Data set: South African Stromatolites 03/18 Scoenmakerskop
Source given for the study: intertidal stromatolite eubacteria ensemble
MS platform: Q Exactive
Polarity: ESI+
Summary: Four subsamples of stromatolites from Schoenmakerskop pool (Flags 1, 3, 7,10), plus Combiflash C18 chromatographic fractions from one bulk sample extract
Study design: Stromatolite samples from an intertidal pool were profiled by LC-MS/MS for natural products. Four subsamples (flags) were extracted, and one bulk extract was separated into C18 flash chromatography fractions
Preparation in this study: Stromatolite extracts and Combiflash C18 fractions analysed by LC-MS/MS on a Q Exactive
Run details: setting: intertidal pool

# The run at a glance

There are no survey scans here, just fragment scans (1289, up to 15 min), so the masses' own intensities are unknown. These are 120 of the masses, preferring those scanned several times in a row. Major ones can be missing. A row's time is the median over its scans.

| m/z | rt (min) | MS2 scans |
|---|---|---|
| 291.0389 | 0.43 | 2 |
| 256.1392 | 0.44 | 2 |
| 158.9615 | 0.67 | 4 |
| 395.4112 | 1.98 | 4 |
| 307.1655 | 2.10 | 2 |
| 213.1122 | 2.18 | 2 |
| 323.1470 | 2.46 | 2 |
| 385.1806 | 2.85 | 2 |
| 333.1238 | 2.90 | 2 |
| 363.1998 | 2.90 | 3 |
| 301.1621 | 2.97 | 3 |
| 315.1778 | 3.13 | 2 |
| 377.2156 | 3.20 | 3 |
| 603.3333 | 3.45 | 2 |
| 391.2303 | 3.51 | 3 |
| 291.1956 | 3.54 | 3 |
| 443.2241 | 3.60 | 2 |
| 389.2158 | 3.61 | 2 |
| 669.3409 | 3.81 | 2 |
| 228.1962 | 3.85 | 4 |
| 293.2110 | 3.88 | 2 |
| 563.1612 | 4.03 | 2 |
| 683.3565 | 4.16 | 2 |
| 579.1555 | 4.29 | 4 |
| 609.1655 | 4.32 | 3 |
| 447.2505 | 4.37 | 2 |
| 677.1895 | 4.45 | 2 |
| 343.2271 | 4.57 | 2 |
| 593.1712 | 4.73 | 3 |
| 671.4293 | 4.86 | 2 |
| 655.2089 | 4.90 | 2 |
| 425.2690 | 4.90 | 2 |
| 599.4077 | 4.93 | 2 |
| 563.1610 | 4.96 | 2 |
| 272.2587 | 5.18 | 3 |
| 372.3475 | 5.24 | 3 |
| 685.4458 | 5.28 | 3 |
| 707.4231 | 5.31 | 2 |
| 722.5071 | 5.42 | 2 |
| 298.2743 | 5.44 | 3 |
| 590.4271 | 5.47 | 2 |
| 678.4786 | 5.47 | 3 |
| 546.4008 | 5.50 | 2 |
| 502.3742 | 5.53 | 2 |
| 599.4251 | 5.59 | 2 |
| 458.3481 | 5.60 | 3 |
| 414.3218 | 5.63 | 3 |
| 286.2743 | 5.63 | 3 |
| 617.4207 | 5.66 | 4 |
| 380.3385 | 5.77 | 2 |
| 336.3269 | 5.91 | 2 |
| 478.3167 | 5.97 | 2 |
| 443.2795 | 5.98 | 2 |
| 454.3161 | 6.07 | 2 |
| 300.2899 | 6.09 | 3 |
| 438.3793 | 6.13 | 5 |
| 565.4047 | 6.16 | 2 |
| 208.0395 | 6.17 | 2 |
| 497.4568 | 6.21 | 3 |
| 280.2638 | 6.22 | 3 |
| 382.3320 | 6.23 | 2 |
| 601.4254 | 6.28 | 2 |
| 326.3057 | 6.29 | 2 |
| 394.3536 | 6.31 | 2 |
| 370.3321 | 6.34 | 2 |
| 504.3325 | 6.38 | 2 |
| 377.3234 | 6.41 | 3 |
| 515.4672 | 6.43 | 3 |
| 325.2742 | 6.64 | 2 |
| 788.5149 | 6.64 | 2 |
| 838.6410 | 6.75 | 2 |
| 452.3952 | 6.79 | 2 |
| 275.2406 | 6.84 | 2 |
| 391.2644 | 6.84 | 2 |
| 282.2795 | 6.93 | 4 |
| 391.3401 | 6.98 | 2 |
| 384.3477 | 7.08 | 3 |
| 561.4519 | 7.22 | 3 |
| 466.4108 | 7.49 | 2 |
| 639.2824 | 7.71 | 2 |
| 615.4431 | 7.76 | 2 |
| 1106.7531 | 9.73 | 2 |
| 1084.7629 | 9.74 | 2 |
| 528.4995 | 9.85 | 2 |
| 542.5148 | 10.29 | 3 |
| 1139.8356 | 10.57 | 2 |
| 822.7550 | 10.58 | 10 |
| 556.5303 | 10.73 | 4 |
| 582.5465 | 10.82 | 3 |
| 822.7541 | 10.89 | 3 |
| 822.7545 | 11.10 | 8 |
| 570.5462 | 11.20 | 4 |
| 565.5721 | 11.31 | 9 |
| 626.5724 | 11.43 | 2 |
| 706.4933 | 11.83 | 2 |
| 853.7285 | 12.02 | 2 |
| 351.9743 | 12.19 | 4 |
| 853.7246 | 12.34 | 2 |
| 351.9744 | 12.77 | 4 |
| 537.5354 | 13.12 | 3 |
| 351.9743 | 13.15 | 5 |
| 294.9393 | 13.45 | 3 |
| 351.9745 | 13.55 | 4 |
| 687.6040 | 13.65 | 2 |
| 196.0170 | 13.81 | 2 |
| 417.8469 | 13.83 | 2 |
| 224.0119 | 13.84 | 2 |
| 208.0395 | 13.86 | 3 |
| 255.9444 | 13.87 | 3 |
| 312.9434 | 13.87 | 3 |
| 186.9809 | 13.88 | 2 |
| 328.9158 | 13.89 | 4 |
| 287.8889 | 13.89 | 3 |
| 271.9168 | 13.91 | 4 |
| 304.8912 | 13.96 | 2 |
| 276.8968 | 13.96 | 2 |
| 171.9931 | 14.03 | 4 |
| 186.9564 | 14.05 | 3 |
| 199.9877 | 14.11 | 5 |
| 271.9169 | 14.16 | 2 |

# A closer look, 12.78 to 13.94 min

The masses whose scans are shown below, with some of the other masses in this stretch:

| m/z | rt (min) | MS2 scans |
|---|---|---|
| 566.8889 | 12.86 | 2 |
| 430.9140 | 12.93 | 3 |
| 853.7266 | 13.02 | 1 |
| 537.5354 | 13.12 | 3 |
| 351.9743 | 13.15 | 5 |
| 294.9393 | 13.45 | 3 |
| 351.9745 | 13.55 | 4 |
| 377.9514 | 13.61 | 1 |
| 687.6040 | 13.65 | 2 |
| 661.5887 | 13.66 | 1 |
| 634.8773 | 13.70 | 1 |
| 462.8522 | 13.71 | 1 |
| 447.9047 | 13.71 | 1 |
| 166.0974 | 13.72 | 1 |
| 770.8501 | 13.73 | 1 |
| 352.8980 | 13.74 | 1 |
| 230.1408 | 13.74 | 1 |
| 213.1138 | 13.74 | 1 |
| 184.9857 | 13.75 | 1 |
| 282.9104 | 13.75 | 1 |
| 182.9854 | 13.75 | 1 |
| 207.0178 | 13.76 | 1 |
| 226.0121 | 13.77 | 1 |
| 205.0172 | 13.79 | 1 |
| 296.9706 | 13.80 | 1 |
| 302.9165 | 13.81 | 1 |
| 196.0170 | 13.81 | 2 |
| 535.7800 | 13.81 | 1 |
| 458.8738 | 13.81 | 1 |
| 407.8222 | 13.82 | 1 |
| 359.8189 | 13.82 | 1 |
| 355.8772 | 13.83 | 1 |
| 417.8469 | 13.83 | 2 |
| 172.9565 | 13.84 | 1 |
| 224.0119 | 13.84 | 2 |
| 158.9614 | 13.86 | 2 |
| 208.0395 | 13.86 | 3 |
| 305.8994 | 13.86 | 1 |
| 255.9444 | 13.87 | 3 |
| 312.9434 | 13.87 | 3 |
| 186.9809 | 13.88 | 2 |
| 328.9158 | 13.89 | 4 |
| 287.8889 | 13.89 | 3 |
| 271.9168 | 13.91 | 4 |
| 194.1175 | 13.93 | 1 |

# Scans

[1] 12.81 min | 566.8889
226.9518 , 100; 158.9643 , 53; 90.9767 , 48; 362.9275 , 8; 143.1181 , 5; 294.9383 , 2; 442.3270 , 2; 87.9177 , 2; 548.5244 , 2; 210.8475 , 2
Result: Likely salt cluster ion. Confidence 0.80.

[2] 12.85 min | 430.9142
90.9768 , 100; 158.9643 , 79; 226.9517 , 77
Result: Likely salt cluster ion. Confidence 0.84.

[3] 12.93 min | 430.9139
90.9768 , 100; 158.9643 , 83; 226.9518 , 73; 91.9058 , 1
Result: Likely salt cluster ion. Confidence 0.84.

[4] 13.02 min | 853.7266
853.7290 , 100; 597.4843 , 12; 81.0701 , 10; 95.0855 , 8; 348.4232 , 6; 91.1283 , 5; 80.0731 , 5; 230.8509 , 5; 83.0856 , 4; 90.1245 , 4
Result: C53H98NaO6+; most likely C53H98O6 as [M+Na]+. No structure assigned. Confidence 0.90. Class: Glycerolipids. This scan alone may not settle the call.
Fragment ions:
- 81.0701 = C6H9+
- 83.0856 = C6H11+
- 95.0855 = C7H11+
- 597.4843 = C37H66NaO4+
- 853.7290 = C53H98NaO6+ (precursor)

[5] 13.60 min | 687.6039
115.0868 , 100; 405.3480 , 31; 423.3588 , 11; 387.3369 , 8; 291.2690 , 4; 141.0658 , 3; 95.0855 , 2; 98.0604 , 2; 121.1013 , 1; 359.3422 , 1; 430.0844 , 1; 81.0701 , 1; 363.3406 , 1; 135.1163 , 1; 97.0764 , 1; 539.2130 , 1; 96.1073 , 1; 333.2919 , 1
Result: Tentative composition C43H79N2O4+. Confidence 0.60.
Fragment ions:
- 115.0868 = C5H11N2O+
- 291.2690 = C20H35O+
- 387.3369 = C25H43N2O+
- 405.3480 = C25H45N2O2+
- 423.3588 = C25H47N2O3+

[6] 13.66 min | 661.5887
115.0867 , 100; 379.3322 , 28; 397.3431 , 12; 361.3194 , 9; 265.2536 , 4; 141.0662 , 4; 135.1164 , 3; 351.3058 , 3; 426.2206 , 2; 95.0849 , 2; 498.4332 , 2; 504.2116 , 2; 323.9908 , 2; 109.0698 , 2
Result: C41H77N2O4+; most likely C41H76N2O4 as [M+H]+. No structure assigned. Confidence 0.79.
Fragment ions:
- 115.0867 = C5H11N2O+
- 265.2536 = C18H33O+
- 379.3322 = C23H43N2O2+
- 397.3431 = C23H45N2O3+
Candidates for C41H76N2O4 [M+H]+, with the chance of each:
- CCCCCCCCC=CCCCCCCCC(=O)OC(CCCCCCCCCCCCCCC)CC(=O)NC1CCCNC1=O (in silico) (12%)
- other (88%)

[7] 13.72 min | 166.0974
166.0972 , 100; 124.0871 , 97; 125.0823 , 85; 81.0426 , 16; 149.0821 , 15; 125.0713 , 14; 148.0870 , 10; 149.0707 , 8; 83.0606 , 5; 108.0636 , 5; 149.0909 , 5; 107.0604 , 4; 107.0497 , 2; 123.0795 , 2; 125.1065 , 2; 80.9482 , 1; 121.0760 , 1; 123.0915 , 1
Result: C8H12N3O+; most likely C8H11N3O as [M+H]+. No structure assigned.

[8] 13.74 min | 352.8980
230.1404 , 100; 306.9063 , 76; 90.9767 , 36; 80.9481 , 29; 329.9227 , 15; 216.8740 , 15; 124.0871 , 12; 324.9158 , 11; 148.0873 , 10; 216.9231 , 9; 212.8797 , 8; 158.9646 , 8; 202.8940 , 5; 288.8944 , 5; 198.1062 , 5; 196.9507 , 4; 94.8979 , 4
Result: Likely inorganic or metal-containing ion. This scan alone may not settle the call. Confidence 0.78.

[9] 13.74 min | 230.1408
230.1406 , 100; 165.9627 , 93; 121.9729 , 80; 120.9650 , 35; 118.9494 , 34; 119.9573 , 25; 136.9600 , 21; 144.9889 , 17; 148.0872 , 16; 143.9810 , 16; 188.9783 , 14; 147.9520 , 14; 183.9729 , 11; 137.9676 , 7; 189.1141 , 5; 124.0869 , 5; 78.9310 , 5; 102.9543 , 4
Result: Tentative composition C12H16N5+. The call may need more than this one scan. Much of the strong signal is not assigned to this ion.

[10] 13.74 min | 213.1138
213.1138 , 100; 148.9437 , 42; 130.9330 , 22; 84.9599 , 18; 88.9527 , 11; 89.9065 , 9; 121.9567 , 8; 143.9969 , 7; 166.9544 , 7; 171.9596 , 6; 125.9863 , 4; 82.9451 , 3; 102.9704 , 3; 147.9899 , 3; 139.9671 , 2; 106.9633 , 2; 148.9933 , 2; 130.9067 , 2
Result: Likely inorganic or metal-containing ion. Confidence 0.80.

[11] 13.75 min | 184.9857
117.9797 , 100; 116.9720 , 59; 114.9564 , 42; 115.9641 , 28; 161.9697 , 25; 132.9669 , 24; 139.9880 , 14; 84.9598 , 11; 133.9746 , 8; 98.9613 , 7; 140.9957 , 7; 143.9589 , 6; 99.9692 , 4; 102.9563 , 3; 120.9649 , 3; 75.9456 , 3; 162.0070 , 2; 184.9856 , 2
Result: Likely inorganic or metal-containing ion. Confidence 0.80.

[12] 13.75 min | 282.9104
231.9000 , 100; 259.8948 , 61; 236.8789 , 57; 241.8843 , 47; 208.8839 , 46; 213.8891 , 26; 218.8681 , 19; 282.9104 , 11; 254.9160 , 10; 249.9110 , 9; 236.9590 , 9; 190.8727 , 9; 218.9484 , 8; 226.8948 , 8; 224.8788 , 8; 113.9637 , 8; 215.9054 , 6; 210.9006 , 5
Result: Likely inorganic or metal-containing ion. Confidence 0.80.

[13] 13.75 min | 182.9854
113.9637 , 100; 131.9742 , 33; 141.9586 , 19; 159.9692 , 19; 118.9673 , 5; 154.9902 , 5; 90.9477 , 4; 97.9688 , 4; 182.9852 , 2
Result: Likely inorganic or metal-containing ion. Confidence 0.80.

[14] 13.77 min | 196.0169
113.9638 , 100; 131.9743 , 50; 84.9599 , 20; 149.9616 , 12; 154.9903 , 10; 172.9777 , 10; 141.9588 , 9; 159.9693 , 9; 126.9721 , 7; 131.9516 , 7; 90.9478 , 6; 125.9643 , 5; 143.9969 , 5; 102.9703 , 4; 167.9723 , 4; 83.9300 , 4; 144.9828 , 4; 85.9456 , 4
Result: Likely inorganic or metal-containing ion. Confidence 0.80.

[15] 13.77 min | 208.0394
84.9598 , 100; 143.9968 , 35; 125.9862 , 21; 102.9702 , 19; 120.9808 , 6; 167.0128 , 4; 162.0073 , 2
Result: Probably not a sample metabolite as such: calcium adduct ion, CaC7H10N3O2+. Confidence 0.80.

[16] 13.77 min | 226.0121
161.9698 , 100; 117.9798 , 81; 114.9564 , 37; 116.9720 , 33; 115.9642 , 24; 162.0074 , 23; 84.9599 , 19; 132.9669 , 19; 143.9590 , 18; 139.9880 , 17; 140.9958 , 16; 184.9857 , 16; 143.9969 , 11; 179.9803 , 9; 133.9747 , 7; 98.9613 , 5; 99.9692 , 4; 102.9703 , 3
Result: Likely inorganic or metal-containing ion. Confidence 0.80.

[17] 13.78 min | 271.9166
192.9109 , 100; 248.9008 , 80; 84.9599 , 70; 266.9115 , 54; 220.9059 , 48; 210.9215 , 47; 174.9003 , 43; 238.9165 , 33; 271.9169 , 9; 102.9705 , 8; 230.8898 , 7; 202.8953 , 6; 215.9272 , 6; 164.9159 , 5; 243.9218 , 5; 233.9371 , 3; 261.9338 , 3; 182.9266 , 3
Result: Likely inorganic or metal-containing ion. Confidence 0.80.

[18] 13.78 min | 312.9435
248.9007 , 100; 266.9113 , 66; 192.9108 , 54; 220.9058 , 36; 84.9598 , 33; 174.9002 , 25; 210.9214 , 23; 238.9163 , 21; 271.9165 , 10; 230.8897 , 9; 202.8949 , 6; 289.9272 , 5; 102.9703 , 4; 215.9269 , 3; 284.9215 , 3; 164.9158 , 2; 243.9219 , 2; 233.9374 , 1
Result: Likely inorganic or metal-containing ion. Confidence 0.80.

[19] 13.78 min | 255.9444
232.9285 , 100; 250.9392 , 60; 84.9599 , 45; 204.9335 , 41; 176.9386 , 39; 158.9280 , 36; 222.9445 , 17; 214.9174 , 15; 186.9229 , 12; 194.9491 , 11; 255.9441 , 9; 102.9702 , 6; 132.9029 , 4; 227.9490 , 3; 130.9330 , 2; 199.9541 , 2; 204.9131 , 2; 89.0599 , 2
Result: Likely inorganic or metal-containing ion. Confidence 0.80.

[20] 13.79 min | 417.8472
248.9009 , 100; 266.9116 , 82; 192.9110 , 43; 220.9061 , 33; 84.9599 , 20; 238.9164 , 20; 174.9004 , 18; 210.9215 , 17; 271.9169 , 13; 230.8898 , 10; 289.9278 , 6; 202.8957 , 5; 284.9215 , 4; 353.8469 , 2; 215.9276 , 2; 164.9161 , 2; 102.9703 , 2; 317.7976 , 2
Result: Likely inorganic or metal-containing ion. Confidence 0.80.

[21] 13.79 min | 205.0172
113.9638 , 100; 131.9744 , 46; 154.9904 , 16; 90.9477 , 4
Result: Likely inorganic or metal-containing ion. Confidence 0.80.

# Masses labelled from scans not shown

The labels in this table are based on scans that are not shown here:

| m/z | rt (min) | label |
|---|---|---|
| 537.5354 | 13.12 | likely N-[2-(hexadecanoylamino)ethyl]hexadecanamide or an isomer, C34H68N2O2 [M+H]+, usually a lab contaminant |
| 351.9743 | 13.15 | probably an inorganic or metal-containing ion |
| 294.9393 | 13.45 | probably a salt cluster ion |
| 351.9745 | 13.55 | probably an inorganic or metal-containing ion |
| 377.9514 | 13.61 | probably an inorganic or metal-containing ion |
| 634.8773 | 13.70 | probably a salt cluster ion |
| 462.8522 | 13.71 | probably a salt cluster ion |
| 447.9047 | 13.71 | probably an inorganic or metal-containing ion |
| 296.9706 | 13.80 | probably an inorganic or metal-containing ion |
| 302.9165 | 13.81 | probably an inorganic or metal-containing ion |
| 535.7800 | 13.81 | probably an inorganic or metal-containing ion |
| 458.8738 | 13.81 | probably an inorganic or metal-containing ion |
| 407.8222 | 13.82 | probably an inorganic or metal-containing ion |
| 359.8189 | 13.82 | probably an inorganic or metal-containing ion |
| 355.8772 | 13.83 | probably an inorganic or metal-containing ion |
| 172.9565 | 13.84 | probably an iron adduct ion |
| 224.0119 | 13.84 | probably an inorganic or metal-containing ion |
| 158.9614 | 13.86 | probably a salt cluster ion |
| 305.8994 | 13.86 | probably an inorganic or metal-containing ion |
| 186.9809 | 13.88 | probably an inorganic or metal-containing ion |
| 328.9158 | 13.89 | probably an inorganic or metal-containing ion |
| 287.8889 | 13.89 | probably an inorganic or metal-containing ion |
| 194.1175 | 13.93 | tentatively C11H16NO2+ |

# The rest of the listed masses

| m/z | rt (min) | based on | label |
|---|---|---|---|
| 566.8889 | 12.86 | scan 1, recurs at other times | probably a salt cluster ion (perhaps background, or a peak's tail) |
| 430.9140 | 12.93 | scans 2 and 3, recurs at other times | probably a salt cluster ion (perhaps background, or a peak's tail) |
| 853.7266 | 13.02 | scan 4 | probably C53H98O6 [M+Na]+ |
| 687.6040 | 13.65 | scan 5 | tentatively C43H79N2O4+ |
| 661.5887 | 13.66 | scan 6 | probably C41H76N2O4 [M+H]+ |
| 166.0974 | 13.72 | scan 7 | probably C8H11N3O [M+H]+ |
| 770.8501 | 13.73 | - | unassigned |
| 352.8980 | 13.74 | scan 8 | probably an inorganic or metal-containing ion |
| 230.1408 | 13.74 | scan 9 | tentatively C12H16N5+ (the spectrum may be mixed) |
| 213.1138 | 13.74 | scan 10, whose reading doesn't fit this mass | unassigned |
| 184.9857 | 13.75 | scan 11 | probably an inorganic or metal-containing ion |
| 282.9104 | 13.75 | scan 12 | probably an inorganic or metal-containing ion |
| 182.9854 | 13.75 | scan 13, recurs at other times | probably an inorganic or metal-containing ion (perhaps background, or a peak's tail) |
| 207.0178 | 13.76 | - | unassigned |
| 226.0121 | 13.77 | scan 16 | probably an inorganic or metal-containing ion |
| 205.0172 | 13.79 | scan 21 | probably an inorganic or metal-containing ion |
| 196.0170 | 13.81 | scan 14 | probably an inorganic or metal-containing ion |
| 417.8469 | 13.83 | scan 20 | probably an inorganic or metal-containing ion |
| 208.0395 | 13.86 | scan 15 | probably a calcium adduct ion |
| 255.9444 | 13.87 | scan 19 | probably an inorganic or metal-containing ion |
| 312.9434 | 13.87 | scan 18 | probably an inorganic or metal-containing ion |
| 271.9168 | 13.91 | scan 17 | probably an inorganic or metal-containing ion |